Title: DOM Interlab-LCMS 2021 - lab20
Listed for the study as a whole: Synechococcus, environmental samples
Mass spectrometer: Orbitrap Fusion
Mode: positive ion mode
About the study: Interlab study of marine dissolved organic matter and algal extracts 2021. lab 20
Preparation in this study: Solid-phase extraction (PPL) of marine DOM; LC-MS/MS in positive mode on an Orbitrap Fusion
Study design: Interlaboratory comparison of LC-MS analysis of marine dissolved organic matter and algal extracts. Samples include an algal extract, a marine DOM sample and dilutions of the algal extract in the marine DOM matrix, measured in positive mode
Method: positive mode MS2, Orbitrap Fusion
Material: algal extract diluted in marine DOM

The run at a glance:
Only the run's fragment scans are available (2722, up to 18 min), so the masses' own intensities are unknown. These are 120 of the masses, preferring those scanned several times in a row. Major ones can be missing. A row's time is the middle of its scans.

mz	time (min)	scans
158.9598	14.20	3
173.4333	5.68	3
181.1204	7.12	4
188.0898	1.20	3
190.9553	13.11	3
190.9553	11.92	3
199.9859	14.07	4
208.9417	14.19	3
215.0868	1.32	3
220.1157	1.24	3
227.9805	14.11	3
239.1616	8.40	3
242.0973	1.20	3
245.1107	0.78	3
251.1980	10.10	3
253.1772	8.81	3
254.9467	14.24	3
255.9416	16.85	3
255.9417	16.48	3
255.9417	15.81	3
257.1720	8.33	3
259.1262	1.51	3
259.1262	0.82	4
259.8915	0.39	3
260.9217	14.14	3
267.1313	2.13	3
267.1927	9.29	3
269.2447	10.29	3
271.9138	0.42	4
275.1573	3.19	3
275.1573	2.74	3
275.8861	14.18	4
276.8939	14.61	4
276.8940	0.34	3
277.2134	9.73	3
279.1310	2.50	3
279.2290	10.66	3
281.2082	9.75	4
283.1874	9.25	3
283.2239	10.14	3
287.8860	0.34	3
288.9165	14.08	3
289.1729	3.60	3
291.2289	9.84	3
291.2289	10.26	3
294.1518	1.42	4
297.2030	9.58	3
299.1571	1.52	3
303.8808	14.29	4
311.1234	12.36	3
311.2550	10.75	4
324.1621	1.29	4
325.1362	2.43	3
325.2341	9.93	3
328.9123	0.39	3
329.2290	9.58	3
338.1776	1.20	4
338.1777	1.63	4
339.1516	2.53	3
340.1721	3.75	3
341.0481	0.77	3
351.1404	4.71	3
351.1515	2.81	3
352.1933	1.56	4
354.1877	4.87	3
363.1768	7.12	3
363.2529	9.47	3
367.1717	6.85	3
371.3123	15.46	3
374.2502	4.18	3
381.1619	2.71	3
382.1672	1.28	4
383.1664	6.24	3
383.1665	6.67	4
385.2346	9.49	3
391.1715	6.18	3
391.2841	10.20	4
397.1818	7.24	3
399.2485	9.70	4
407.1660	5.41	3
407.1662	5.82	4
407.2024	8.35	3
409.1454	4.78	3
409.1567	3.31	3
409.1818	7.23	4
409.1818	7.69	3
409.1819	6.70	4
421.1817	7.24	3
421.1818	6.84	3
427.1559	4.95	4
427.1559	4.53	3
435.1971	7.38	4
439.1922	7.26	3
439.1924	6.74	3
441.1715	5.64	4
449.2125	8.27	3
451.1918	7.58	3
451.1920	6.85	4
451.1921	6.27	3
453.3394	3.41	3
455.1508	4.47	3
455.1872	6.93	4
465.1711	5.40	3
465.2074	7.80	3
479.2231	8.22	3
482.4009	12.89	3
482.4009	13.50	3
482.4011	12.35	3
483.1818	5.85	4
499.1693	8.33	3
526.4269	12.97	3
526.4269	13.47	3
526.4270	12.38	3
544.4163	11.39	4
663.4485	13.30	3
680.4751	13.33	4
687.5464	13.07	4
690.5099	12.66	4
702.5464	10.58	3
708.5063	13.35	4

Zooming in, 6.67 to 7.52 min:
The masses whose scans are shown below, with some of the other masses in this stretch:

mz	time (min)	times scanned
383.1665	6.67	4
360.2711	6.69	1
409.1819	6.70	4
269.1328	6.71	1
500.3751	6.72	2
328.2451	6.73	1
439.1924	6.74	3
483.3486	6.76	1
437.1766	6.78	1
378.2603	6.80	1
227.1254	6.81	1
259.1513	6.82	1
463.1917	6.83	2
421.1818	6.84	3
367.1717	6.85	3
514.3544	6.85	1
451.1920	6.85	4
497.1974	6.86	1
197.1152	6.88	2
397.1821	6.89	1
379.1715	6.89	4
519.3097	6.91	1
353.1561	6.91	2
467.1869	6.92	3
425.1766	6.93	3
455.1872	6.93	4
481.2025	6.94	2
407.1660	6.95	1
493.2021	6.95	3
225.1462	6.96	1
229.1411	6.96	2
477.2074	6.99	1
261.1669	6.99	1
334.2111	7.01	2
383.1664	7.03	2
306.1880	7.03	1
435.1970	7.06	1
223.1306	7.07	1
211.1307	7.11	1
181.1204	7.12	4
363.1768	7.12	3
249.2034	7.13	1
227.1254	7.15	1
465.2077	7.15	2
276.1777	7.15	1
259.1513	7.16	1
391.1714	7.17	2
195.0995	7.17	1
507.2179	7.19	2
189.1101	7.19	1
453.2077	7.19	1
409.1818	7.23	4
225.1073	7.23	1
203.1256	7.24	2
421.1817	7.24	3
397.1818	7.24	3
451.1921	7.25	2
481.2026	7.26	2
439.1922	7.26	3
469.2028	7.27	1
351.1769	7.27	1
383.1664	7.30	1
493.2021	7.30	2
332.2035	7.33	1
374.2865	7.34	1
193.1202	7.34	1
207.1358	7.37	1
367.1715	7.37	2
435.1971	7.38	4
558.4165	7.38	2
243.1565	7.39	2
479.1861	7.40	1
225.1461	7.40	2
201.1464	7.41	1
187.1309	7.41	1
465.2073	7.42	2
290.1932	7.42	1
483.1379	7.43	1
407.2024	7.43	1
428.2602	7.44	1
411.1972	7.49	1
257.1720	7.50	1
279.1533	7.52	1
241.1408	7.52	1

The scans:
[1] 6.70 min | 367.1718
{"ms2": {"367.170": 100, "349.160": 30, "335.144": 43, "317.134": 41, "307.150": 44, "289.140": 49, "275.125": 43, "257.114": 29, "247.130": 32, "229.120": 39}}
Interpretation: Ion formula C19H27O7+; adduct and structure open. Confidence 1.00.
Peak assignments:
- 229.120 C15H17O2+ (loss of C4H10O5)
- 247.130 C15H19O3+ (loss of C4H8O4)
- 257.114 C16H17O3+
- 275.125 C16H19O4+ (loss of C3H8O3)
- 289.140 C17H21O4+ (loss of C2H6O3)
- 307.150 C17H23O5+ (loss of C2H4O2)
- 317.134 C18H21O5+
- 335.144 C18H23O6+ (loss of CH4O)
- 349.160 C19H25O6+ (loss of H2O)
- 367.170 precursor

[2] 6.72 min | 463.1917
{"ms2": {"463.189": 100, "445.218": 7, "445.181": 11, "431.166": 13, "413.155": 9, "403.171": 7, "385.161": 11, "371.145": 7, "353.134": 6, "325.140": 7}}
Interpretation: Ion C24H31O9+, likely [M+H]+ of C24H30O9; structure open. Confidence 0.87.
Peak assignments:
- 325.140 C20H21O4+ (loss of C4H10O5)
- 353.134 C21H21O5+
- 371.145 C21H23O6+ (loss of C3H8O3)
- 385.161 C22H25O6+ (loss of C2H6O3)
- 403.171 C22H27O7+ (loss of C2H4O2)
- 413.155 C23H25O7+
- 431.166 C23H27O8+ (loss of CH4O)
- 445.181 C24H29O8+ (loss of H2O)
- 463.189 precursor

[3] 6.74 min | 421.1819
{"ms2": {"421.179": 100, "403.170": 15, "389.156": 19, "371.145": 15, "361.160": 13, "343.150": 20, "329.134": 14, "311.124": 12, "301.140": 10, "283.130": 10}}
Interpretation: Ion formula C22H29O8+; adduct and structure open. Confidence 1.00.
Peak assignments:
- 283.130 C18H19O3+ (loss of C4H10O5)
- 301.140 C18H21O4+ (loss of C4H8O4)
- 311.124 C19H19O4+
- 329.134 C19H21O5+ (loss of C3H8O3)
- 343.150 C20H23O5+ (loss of C2H6O3)
- 361.160 C20H25O6+ (loss of C2H4O2)
- 371.145 C21H23O6+
- 389.156 C21H25O7+ (loss of CH4O)
- 403.170 C22H27O7+ (loss of H2O)
- 421.179 precursor

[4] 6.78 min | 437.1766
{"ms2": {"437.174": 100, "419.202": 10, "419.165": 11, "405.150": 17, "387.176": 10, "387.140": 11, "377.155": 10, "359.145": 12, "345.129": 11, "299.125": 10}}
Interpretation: Ion formula C22H29O9+; adduct and structure open. Confidence 1.00.
Peak assignments:
- 299.125 C18H19O4+ (loss of C4H10O5)
- 345.129 C19H21O6+ (loss of C3H8O3)
- 359.145 C20H23O6+ (loss of C2H6O3)
- 377.155 C20H25O7+ (loss of C2H4O2)
- 387.140 C21H23O7+
- 405.150 C21H25O8+ (loss of CH4O)
- 419.165 C22H27O8+ (loss of H2O)
- 437.174 precursor

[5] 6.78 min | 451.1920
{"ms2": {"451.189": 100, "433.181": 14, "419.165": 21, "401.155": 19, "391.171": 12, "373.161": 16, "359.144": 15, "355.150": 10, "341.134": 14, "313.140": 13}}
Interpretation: Ion formula C23H31O9+; adduct and structure open. Confidence 1.00.
Peak assignments:
- 313.140 C19H21O4+ (loss of C4H10O5)
- 341.134 C20H21O5+
- 355.150 C21H23O5+
- 359.144 C20H23O6+ (loss of C3H8O3)
- 373.161 C21H25O6+ (loss of C2H6O3)
- 391.171 C21H27O7+ (loss of C2H4O2)
- 401.155 C22H25O7+
- 419.165 C22H27O8+ (loss of CH4O)
- 433.181 C23H29O8+ (loss of H2O)
- 451.189 precursor

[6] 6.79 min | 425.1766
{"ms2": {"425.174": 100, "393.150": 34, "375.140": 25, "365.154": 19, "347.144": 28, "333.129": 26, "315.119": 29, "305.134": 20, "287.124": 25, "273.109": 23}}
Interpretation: Ion C21H29O9+, likely [M+H]+ of C21H28O9; structure open. Confidence 0.94.
Peak assignments:
- 273.109 C16H17O4+ (loss of C5H12O5)
- 287.124 C17H19O4+ (loss of C4H10O5)
- 305.134 C17H21O5+ (loss of C4H8O4)
- 315.119 C18H19O5+
- 333.129 C18H21O6+ (loss of C3H8O3)
- 347.144 C19H23O6+ (loss of C2H6O3)
- 365.154 C19H25O7+ (loss of C2H4O2)
- 375.140 C20H23O7+
- 393.150 C20H25O8+ (loss of CH4O)
- 425.174 precursor

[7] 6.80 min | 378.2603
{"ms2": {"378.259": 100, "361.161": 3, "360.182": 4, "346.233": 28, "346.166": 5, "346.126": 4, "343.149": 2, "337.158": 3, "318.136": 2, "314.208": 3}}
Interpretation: Ion C22H36NO4+, likely [M+H]+ of C22H35NO4; structure open. Confidence 0.79.
Candidates for C22H35NO4 [M+H]+, with the chance of each:
- CCN1CC2CCC(OC)C34C2CC(C13)C1(O)CC(OC)C2CC4C1C2O (0.13)
- CCN1CC2(C)CCC(OC)C34C5CC6C(O)CC(O)(C(CC23)C14)C5C6O (0.06)
- other (0.81)
Peak assignments:
- 314.208 C20H28NO2+
- 346.233 C21H32NO3+ (loss of CH4O)
- 378.259 precursor

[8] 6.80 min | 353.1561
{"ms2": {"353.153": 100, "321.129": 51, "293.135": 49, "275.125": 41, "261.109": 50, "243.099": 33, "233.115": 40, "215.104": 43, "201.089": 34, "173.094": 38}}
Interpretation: Ion C18H25O7+, likely [M+H]+ of C18H24O7; structure open. Confidence 0.87.
Peak assignments:
- 173.094 C12H13O+ (loss of C6H12O6)
- 201.089 C13H13O2+ (loss of C5H12O5)
- 215.104 C14H15O2+ (loss of C4H10O5)
- 233.115 C14H17O3+ (loss of C4H8O4)
- 243.099 C15H15O3+
- 261.109 C15H17O4+ (loss of C3H8O3)
- 275.125 C16H19O4+ (loss of C2H6O3)
- 293.135 C16H21O5+ (loss of C2H4O2)
- 321.129 C17H21O6+ (loss of CH4O)
- 353.153 precursor

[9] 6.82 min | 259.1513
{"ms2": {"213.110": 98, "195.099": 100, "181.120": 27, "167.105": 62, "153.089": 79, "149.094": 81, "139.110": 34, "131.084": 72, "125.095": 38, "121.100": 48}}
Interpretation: Ion C13H23O5+, likely [M+H]+ of C13H22O5; structure open. Confidence 0.96.
Peak assignments:
- 121.100 C9H13+ (loss of C4H10O5)
- 125.095 C8H13O+ (loss of C5H10O4)
- 131.084 C10H11+
- 139.110 C9H15O+ (loss of C4H8O4)
- 149.094 C10H13O+
- 153.089 C9H13O2+ (loss of C4H10O3)
- 167.105 C10H15O2+ (loss of C3H8O3)
- 181.120 C11H17O2+ (loss of C2H6O3)
- 195.099 C11H15O3+
- 213.110 C11H17O4+ (loss of C2H6O)

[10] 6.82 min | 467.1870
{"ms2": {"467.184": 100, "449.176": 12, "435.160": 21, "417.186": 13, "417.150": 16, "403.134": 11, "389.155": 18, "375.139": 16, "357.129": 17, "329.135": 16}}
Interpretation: Ion formula C23H31O10+; adduct and structure open. Confidence 0.99.
Peak assignments:
- 329.135 C19H21O5+ (loss of C4H10O5)
- 357.129 C20H21O6+
- 375.139 C20H23O7+ (loss of C3H8O3)
- 389.155 C21H25O7+ (loss of C2H6O3)
- 403.134 C21H23O8+
- 417.150 C22H25O8+
- 435.160 C22H27O9+ (loss of CH4O)
- 449.176 C23H29O9+ (loss of H2O)
- 467.184 precursor

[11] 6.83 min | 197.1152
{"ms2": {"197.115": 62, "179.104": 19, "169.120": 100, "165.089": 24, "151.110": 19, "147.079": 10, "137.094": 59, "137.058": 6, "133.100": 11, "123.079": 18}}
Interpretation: Ion formula C11H17O3+; adduct and structure open. Confidence 0.99.
Peak assignments:
- 123.079 C8H11O+ (loss of C3H6O2)
- 133.100 C10H13+ (loss of CH2O2 + H2O)
- 137.058 C8H9O2+ (loss of C3H8O)
- 137.094 C9H13O+ (loss of C2H4O2)
- 147.079 C10H11O+
- 151.110 C10H15O+ (loss of CH2O2)
- 165.089 C10H13O2+ (loss of CH4O)
- 169.120 C10H17O2+ (loss of CO)
- 179.104 C11H15O2+ (loss of H2O)
- 197.115 precursor

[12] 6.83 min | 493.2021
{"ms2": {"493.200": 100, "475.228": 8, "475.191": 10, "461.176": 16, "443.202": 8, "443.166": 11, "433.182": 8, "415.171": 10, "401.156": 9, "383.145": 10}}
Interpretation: Best ion formula, uncertain: C25H33O10+. Confidence 0.78.
Peak assignments:
- 383.145 C22H23O6+
- 401.156 C22H25O7+ (loss of C3H8O3)
- 415.171 C23H27O7+ (loss of C2H6O3)
- 433.182 C23H29O8+ (loss of C2H4O2)
- 443.166 C24H27O8+
- 461.176 C24H29O9+ (loss of CH4O)
- 475.191 C25H31O9+ (loss of H2O)
- 493.200 precursor

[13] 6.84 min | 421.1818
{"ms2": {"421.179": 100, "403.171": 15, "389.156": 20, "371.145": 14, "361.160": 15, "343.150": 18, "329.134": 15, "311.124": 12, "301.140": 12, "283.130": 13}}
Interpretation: Ion formula C22H29O8+; adduct and structure open. Confidence 0.97.
Peak assignments:
- 283.130 C18H19O3+ (loss of C4H10O5)
- 301.140 C18H21O4+ (loss of C4H8O4)
- 311.124 C19H19O4+
- 329.134 C19H21O5+ (loss of C3H8O3)
- 343.150 C20H23O5+ (loss of C2H6O3)
- 361.160 C20H25O6+ (loss of C2H4O2)
- 371.145 C21H23O6+
- 389.156 C21H25O7+ (loss of CH4O)
- 403.171 C22H27O7+ (loss of H2O)
- 421.179 precursor

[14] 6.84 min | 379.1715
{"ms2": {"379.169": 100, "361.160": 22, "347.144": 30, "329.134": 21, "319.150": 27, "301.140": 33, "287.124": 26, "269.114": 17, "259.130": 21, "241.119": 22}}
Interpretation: Ion formula C20H27O7+; adduct and structure open. Confidence 1.00.
Peak assignments:
- 241.119 C16H17O2+ (loss of C4H10O5)
- 259.130 C16H19O3+ (loss of C4H8O4)
- 269.114 C17H17O3+
- 287.124 C17H19O4+ (loss of C3H8O3)
- 301.140 C18H21O4+ (loss of C2H6O3)
- 319.150 C18H23O5+ (loss of C2H4O2)
- 329.134 C19H21O5+
- 347.144 C19H23O6+ (loss of CH4O)
- 361.160 C20H25O6+ (loss of H2O)
- 379.169 precursor

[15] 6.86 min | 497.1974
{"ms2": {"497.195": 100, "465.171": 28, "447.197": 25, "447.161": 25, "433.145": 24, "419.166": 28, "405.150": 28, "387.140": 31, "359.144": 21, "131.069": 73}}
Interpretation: Ion C24H33O11+, likely [M+H]+ of C24H32O11; structure open. Confidence 0.85.
Peak assignments:
- 131.069 C6H11O3+
- 359.144 C20H23O6+ (loss of C4H10O5)
- 387.140 C21H23O7+
- 405.150 C21H25O8+ (loss of C3H8O3)
- 419.166 C22H27O8+ (loss of C2H6O3)
- 433.145 C22H25O9+
- 447.161 C23H27O9+
- 465.171 C23H29O10+ (loss of CH4O)
- 497.195 precursor

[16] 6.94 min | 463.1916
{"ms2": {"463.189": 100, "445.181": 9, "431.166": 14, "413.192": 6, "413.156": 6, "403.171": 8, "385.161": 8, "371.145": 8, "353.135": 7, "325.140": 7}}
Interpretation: Ion C24H31O9+, likely [M+H]+ of C24H30O9; structure open. Confidence 0.80.
Peak assignments:
- 325.140 C20H21O4+ (loss of C4H10O5)
- 353.135 C21H21O5+
- 371.145 C21H23O6+ (loss of C3H8O3)
- 385.161 C22H25O6+ (loss of C2H6O3)
- 403.171 C22H27O7+ (loss of C2H4O2)
- 413.156 C23H25O7+
- 431.166 C23H27O8+ (loss of CH4O)
- 445.181 C24H29O8+ (loss of H2O)
- 463.189 precursor

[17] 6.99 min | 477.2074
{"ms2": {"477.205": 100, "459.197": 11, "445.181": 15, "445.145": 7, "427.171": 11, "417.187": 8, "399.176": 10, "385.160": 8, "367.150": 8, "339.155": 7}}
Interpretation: Ion C25H33O9+, likely [M+H]+ of C25H32O9; structure open. Confidence 0.83.
Peak assignments:
- 339.155 C21H23O4+ (loss of C4H10O5)
- 367.150 C22H23O5+
- 385.160 C22H25O6+ (loss of C3H8O3)
- 399.176 C23H27O6+ (loss of C2H6O3)
- 417.187 C23H29O7+ (loss of C2H4O2)
- 427.171 C24H27O7+
- 445.181 C24H29O8+ (loss of CH4O)
- 459.197 C25H31O8+ (loss of H2O)
- 477.205 precursor

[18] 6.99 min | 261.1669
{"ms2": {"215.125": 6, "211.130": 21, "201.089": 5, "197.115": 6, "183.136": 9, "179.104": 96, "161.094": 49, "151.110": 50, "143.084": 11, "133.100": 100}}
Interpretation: Ion C13H25O5+, likely [M+H]+ of C13H24O5; structure open. Confidence 0.98.
Peak assignments:
- 133.100 C10H13+
- 143.084 C11H11+
- 151.110 C10H15O+
- 161.094 C11H13O+
- 179.104 C11H15O2+
- 183.136 C11H19O2+ (loss of C2H6O3)
- 197.115 C11H17O3+
- 211.130 C12H19O3+
- 215.125 C11H19O4+ (loss of C2H6O)

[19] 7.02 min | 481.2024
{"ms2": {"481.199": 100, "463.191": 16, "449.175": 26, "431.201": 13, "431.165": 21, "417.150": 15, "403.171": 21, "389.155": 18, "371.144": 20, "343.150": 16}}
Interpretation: Ion formula C24H33O10+; adduct and structure open. Another ion of the same compound would help confirm this. Confidence 0.97.
Peak assignments:
- 343.150 C20H23O5+ (loss of C4H10O5)
- 371.144 C21H23O6+
- 389.155 C21H25O7+ (loss of C3H8O3)
- 403.171 C22H27O7+ (loss of C2H6O3)
- 417.150 C22H25O8+
- 431.165 C23H27O8+
- 449.175 C23H29O9+ (loss of CH4O)
- 463.191 C24H31O9+ (loss of H2O)
- 481.199 precursor

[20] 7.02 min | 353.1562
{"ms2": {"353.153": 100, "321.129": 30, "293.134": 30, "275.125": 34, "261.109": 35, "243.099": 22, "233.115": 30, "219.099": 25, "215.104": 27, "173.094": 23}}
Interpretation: Ion C18H25O7+, likely [M+H]+ of C18H24O7; structure open. Confidence 0.85.
Peak assignments:
- 173.094 C12H13O+ (loss of C6H12O6)
- 215.104 C14H15O2+ (loss of C4H10O5)
- 219.099 C13H15O3+ (loss of C5H10O4)
- 233.115 C14H17O3+ (loss of C4H8O4)
- 243.099 C15H15O3+
- 261.109 C15H17O4+ (loss of C3H8O3)
- 275.125 C16H19O4+ (loss of C2H6O3)
- 293.134 C16H21O5+ (loss of C2H4O2)
- 321.129 C17H21O6+ (loss of CH4O)
- 353.153 precursor

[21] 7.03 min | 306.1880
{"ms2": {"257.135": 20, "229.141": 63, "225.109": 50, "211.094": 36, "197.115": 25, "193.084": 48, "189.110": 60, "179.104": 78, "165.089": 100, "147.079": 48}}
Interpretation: Ion C14H28NO6+, likely [M+NH4]+ of C14H24O6; structure open. Confidence 0.99.
Candidates for C14H24O6 [M+NH4]+, with the chance of each:
- trimethyl octane-1,1,8-tricarboxylate, COC(=O)CCCCCCCC(C(=O)OC)C(=O)OC (0.05)
- COC(=O)CCCCCCC(=O)CC(OC)C(=O)OC (in silico) (0.05)
- trimethyl octane-1,2,8-tricarboxylate, COC(=O)CCCCCCC(CC(=O)OC)C(=O)OC (0.03)
- other (0.87)
Peak assignments:
- 147.079 C10H11O+
- 165.089 C10H13O2+
- 179.104 C11H15O2+
- 189.110 C9H17O4+ (loss of C5H11NO2)
- 193.084 C11H13O3+
- 197.115 C11H17O3+
- 211.094 C11H15O4+
- 225.109 C12H17O4+
- 229.141 C12H21O4+ (loss of C2H7NO2)
- 257.135 C13H21O5+

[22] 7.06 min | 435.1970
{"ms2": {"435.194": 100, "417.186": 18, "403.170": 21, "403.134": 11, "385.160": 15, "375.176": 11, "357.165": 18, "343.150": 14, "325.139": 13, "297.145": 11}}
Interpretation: Ion formula C23H31O8+; adduct and structure open. Confidence 0.99.
Peak assignments:
- 297.145 C19H21O3+ (loss of C4H10O5)
- 325.139 C20H21O4+
- 343.150 C20H23O5+ (loss of C3H8O3)
- 357.165 C21H25O5+ (loss of C2H6O3)
- 375.176 C21H27O6+ (loss of C2H4O2)
- 385.160 C22H25O6+
- 403.170 C22H27O7+ (loss of CH4O)
- 417.186 C23H29O7+ (loss of H2O)
- 435.194 precursor

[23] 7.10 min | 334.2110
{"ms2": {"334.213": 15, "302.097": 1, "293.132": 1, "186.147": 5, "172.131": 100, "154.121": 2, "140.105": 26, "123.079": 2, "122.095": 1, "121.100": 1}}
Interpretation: Ranked ion formulas (unconfirmed): C16H33NO4P+ 0.24. Low-mass fragments fit 172.131 C9H18NO2+, 140.105 C8H14NO+.

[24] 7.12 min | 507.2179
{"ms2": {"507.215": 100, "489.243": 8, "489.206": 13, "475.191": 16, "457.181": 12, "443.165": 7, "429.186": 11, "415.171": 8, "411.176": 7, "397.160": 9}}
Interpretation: Best ion formula, uncertain: C26H35O10+. Confidence 0.72.
Peak assignments:
- 397.160 C23H25O6+
- 411.176 C24H27O6+
- 415.171 C23H27O7+ (loss of C3H8O3)
- 429.186 C24H29O7+ (loss of C2H6O3)
- 443.165 C24H27O8+
- 457.181 C25H29O8+
- 475.191 C25H31O9+ (loss of CH4O)
- 489.206 C26H33O9+ (loss of H2O)
- 507.215 precursor

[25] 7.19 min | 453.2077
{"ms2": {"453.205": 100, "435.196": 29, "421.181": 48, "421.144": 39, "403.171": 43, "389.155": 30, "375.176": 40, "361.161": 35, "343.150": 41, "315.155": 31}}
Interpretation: Best ion formula, uncertain: C23H33O9+. Confidence 0.72.
Peak assignments:
- 315.155 C19H23O4+ (loss of C4H10O5)
- 343.150 C20H23O5+
- 361.161 C20H25O6+ (loss of C3H8O3)
- 375.176 C21H27O6+ (loss of C2H6O3)
- 389.155 C21H25O7+
- 403.171 C22H27O7+
- 421.181 C22H29O8+ (loss of CH4O)
- 435.196 C23H31O8+ (loss of H2O)
- 453.205 precursor

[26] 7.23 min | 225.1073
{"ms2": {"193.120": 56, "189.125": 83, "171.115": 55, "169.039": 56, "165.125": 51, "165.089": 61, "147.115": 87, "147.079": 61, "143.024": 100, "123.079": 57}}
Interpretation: Ion formula C10H18NaO4+; adduct and structure open. Another ion of the same compound would help confirm this.

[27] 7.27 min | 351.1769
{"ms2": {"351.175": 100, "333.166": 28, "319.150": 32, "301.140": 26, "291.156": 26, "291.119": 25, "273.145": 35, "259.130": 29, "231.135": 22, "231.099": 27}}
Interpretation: Ion formula C19H27O6+; adduct and structure open. Confidence 1.00.
Peak assignments:
- 231.099 C14H15O3+ (loss of C5H12O3)
- 231.135 C15H19O2+ (loss of C4H8O4)
- 259.130 C16H19O3+ (loss of C3H8O3)
- 273.145 C17H21O3+ (loss of C2H6O3)
- 291.119 C16H19O5+ (loss of C3H8O)
- 291.156 C17H23O4+ (loss of C2H4O2)
- 301.140 C18H21O4+
- 319.150 C18H23O5+ (loss of CH4O)
- 333.166 C19H25O5+ (loss of H2O)
- 351.175 precursor

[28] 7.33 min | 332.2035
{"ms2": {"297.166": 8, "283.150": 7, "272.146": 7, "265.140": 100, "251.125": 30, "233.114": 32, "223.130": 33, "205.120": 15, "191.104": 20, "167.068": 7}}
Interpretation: Ion C16H30NO6+, likely [M+NH4]+ of C16H26O6; structure open. Confidence 0.98.
Peak assignments:
- 167.068 C9H11O3+
- 205.120 C13H17O2+
- 223.130 C13H19O3+
- 233.114 C14H17O3+
- 251.125 C14H19O4+
- 265.140 C15H21O4+
- 272.146 C13H22NO5+ (loss of C3H8O)
- 283.150 C15H23O5+
- 297.166 C16H25O5+ (loss of H2O + NH3)

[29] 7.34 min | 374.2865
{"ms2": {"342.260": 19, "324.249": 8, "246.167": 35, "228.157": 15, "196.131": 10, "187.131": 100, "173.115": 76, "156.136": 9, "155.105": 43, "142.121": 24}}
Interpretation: Ion C20H40NO5+, likely [M+H]+ of C20H39NO5; structure open. Confidence 0.77.
Peak assignments:
- 142.121 C8H16NO+
- 155.105 C9H15O2+
- 156.136 C9H18NO+
- 173.115 C9H17O3+
- 187.131 C10H19O3+ (loss of C10H21NO2)
- 196.131 C11H18NO2+
- 228.157 C12H22NO3+ (loss of C8H18O2)
- 246.167 C12H24NO4+ (loss of C8H16O)
- 324.249 C19H34NO3+
- 342.260 C19H36NO4+ (loss of CH4O)

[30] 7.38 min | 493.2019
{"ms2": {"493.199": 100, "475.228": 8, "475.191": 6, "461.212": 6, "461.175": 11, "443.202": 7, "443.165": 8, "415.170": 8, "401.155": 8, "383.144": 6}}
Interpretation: Best ion formula, uncertain: C25H33O10+. Confidence 0.78.
Peak assignments:
- 383.144 C22H23O6+
- 401.155 C22H25O7+ (loss of C3H8O3)
- 415.170 C23H27O7+ (loss of C2H6O3)
- 443.165 C24H27O8+
- 461.175 C24H29O9+ (loss of CH4O)
- 475.191 C25H31O9+ (loss of H2O)
- 493.199 precursor

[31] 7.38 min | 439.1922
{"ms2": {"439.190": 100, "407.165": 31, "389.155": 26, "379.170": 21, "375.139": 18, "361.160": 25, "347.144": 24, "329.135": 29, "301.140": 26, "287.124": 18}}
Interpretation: Ion C22H31O9+, likely [M+H]+ of C22H30O9; structure open. Confidence 0.85.
Peak assignments:
- 287.124 C17H19O4+ (loss of C5H12O5)
- 301.140 C18H21O4+ (loss of C4H10O5)
- 329.135 C19H21O5+
- 347.144 C19H23O6+ (loss of C3H8O3)
- 361.160 C20H25O6+ (loss of C2H6O3)
- 375.139 C20H23O7+
- 379.170 C20H27O7+ (loss of C2H4O2)
- 389.155 C21H25O7+
- 407.165 C21H27O8+ (loss of CH4O)
- 439.190 precursor

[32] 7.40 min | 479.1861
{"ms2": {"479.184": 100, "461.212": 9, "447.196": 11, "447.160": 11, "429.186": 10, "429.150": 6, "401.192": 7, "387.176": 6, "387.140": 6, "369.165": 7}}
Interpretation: Ion C24H31O10+, likely [M+H]+ of C24H30O10; structure open. Confidence 0.78.
Peak assignments:
- 369.165 C22H25O5+ (loss of C2H6O5)
- 387.140 C21H23O7+ (loss of C3H8O3)
- 387.176 C22H27O6+ (loss of C2H4O4)
- 401.192 C23H29O6+ (loss of CH2O4)
- 429.150 C23H25O8+
- 447.160 C23H27O9+ (loss of CH4O)
- 479.184 precursor

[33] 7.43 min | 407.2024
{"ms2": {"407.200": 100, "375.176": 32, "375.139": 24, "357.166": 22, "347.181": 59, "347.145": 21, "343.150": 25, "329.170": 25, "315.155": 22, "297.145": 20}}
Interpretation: Ion formula C22H31O7+; adduct and structure open. Confidence 1.00.
Peak assignments:
- 297.145 C19H21O3+
- 315.155 C19H23O4+ (loss of C3H8O3)
- 329.170 C20H25O4+ (loss of C2H6O3)
- 343.150 C20H23O5+
- 347.145 C19H23O6+ (loss of C3H8O)
- 347.181 C20H27O5+ (loss of C2H4O2)
- 357.166 C21H25O5+
- 375.176 C21H27O6+ (loss of CH4O)
- 407.200 precursor

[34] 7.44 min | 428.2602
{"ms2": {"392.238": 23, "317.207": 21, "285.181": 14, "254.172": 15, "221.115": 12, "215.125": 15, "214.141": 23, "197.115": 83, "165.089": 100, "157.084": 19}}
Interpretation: Ion C22H38NO7+, likely [M+H]+ of C22H37NO7; structure open. Confidence 0.83.
Peak assignments:
- 157.084 C8H13O3+
- 165.089 C10H13O2+
- 197.115 C11H17O3+
- 214.141 C11H20NO3+
- 215.125 C11H19O4+
- 221.115 C13H17O3+
- 254.172 C14H24NO3+ (loss of C8H14O4)
- 285.181 C19H25O2+
- 317.207 C20H29O3+
- 392.238 C22H34NO5+ (loss of 2 H2O)

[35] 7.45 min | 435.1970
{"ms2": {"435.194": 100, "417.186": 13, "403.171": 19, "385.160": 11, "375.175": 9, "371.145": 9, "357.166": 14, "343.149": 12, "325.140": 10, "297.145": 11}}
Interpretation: Ion formula C23H31O8+; adduct and structure open. Confidence 0.99.
Peak assignments:
- 297.145 C19H21O3+ (loss of C4H10O5)
- 325.140 C20H21O4+
- 343.149 C20H23O5+ (loss of C3H8O3)
- 357.166 C21H25O5+ (loss of C2H6O3)
- 371.145 C21H23O6+
- 375.175 C21H27O6+ (loss of C2H4O2)
- 385.160 C22H25O6+
- 403.171 C22H27O7+ (loss of CH4O)
- 417.186 C23H29O7+ (loss of H2O)
- 435.194 precursor

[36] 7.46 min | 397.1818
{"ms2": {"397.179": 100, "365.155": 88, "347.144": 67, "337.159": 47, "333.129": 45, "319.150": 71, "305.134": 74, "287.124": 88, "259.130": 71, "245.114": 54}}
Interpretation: Ion C20H29O8+, likely [M+H]+ of C20H28O8; structure open. Confidence 0.96.
Peak assignments:
- 245.114 C15H17O3+ (loss of C5H12O5)
- 259.130 C16H19O3+ (loss of C4H10O5)
- 287.124 C17H19O4+
- 305.134 C17H21O5+ (loss of C3H8O3)
- 319.150 C18H23O5+ (loss of C2H6O3)
- 333.129 C18H21O6+
- 347.144 C19H23O6+
- 365.155 C19H25O7+ (loss of CH4O)
- 397.179 precursor

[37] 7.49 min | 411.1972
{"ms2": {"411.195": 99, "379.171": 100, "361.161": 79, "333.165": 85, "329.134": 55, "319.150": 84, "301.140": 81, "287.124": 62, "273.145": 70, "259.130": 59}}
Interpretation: Ion C21H31O8+, likely [M+H]+ of C21H30O8; structure open. Confidence 0.82.
Peak assignments:
- 259.130 C16H19O3+ (loss of C5H12O5)
- 273.145 C17H21O3+ (loss of C4H10O5)
- 301.140 C18H21O4+
- 319.150 C18H23O5+ (loss of C3H8O3)
- 329.134 C19H21O5+
- 333.165 C19H25O5+ (loss of C2H6O3)
- 361.161 C20H25O6+
- 379.171 C20H27O7+ (loss of CH4O)
- 411.195 precursor

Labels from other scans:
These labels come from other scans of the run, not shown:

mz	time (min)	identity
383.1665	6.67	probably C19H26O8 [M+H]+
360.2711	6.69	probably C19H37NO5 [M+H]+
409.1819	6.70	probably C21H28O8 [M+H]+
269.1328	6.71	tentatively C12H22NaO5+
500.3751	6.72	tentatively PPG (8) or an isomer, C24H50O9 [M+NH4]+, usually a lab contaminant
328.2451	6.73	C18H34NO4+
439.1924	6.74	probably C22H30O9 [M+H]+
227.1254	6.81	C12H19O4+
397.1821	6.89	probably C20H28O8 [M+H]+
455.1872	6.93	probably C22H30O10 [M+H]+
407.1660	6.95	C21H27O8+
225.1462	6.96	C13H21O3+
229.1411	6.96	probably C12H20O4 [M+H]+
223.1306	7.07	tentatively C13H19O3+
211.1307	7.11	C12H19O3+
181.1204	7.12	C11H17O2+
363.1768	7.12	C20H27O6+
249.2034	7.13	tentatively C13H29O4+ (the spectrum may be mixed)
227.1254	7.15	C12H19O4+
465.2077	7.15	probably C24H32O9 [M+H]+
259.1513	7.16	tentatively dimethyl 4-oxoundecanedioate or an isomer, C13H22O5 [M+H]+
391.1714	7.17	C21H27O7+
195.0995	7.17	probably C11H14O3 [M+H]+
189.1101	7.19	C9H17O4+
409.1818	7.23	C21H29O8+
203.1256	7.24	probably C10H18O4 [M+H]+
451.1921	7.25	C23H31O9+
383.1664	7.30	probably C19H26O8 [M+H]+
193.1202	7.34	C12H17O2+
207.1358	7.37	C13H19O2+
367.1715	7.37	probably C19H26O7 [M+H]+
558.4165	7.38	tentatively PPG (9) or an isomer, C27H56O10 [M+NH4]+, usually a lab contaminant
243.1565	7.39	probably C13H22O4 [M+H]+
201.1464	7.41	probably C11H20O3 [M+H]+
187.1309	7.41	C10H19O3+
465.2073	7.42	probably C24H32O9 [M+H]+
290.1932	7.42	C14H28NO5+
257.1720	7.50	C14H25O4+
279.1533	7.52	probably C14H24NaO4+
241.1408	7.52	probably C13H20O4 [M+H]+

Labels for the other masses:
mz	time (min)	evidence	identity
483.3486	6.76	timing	probably [M+H]+ of the molecule that gives 500.3751 (tentatively PPG (8) or an isomer), usually a lab contaminant
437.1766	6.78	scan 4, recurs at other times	C22H29O9+ (perhaps background, or a peak's tail)
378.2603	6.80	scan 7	probably C22H35NO4 [M+H]+
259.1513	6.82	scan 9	probably C13H22O5 [M+H]+
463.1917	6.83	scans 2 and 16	probably C24H30O9 [M+H]+
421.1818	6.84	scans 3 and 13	C22H29O8+
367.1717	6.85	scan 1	C19H27O7+
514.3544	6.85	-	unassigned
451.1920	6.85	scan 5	C23H31O9+
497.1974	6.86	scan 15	probably C24H32O11 [M+H]+
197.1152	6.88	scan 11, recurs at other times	C11H17O3+ (perhaps background, or a peak's tail)
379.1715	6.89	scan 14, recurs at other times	C20H27O7+ (perhaps background, or a peak's tail)
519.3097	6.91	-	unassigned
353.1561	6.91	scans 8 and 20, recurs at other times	probably C18H24O7 [M+H]+ (perhaps background, or a peak's tail)
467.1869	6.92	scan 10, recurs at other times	C23H31O10+ (perhaps background, or a peak's tail)
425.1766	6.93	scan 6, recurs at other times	probably C21H28O9 [M+H]+ (perhaps background, or a peak's tail)
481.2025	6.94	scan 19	probably C24H33O10+
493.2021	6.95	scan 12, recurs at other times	tentatively C25H33O10+ (perhaps background, or a peak's tail)
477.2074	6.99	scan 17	probably C25H32O9 [M+H]+
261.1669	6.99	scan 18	probably C13H24O5 [M+H]+
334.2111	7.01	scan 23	unassigned
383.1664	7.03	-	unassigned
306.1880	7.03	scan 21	probably C14H24O6 [M+NH4]+
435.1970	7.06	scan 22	C23H31O8+
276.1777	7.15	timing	probably [M+NH4]+ of the molecule that gives 259.1513 (tentatively dimethyl 4-oxoundecanedioate or an isomer)
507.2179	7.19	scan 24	tentatively C26H35O10+
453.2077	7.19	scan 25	tentatively C23H33O9+
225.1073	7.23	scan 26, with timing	probably [M+Na]+ of the molecule that gives 203.1256 (C10H18O4)
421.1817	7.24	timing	probably [M+H-H2O]+ of the molecule that gives 439.1922 (C22H30O9)
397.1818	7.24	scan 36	probably C20H28O8 [M+H]+
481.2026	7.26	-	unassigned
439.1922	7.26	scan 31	probably C22H30O9 [M+H]+
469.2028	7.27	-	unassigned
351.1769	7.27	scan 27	C19H27O6+
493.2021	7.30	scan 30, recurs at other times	tentatively C25H33O10+ (perhaps background, or a peak's tail)
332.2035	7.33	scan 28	probably C16H26O6 [M+NH4]+
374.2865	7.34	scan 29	probably C20H39NO5 [M+H]+
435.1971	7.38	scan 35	C23H31O8+
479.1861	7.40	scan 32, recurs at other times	probably C24H30O10 [M+H]+ (perhaps background, or a peak's tail)
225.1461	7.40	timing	probably [M+H-H2O]+ of the molecule that gives 243.1565 (C13H22O4)
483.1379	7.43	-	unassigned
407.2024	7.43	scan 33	C22H31O7+
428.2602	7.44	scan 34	probably C22H37NO7 [M+H]+
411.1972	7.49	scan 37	probably C21H30O8 [M+H]+

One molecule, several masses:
- At 6.72 min, 2 masses probably come from one molecule, tentatively PPG (8) or an isomer (C24H50O9), usually a lab contaminant: 500.3751 [M+NH4]+ and 483.3486 [M+H]+.
- At 7.16 min, 2 masses probably come from one molecule, tentatively dimethyl 4-oxoundecanedioate or an isomer (C13H22O5): 259.1513 [M+H]+ and 276.1777 [M+NH4]+.
- At 7.24 min, 2 masses probably come from one molecule, C10H18O4: 203.1256 [M+H]+ and 225.1073 [M+Na]+.
- At 7.26 min, 2 masses probably come from one molecule, C22H30O9: 439.1922 [M+H]+ and 421.1817 [M+H-H2O]+.
- At 7.39 min, 2 masses probably come from one molecule, C13H22O4: 243.1565 [M+H]+ and 225.1461 [M+H-H2O]+.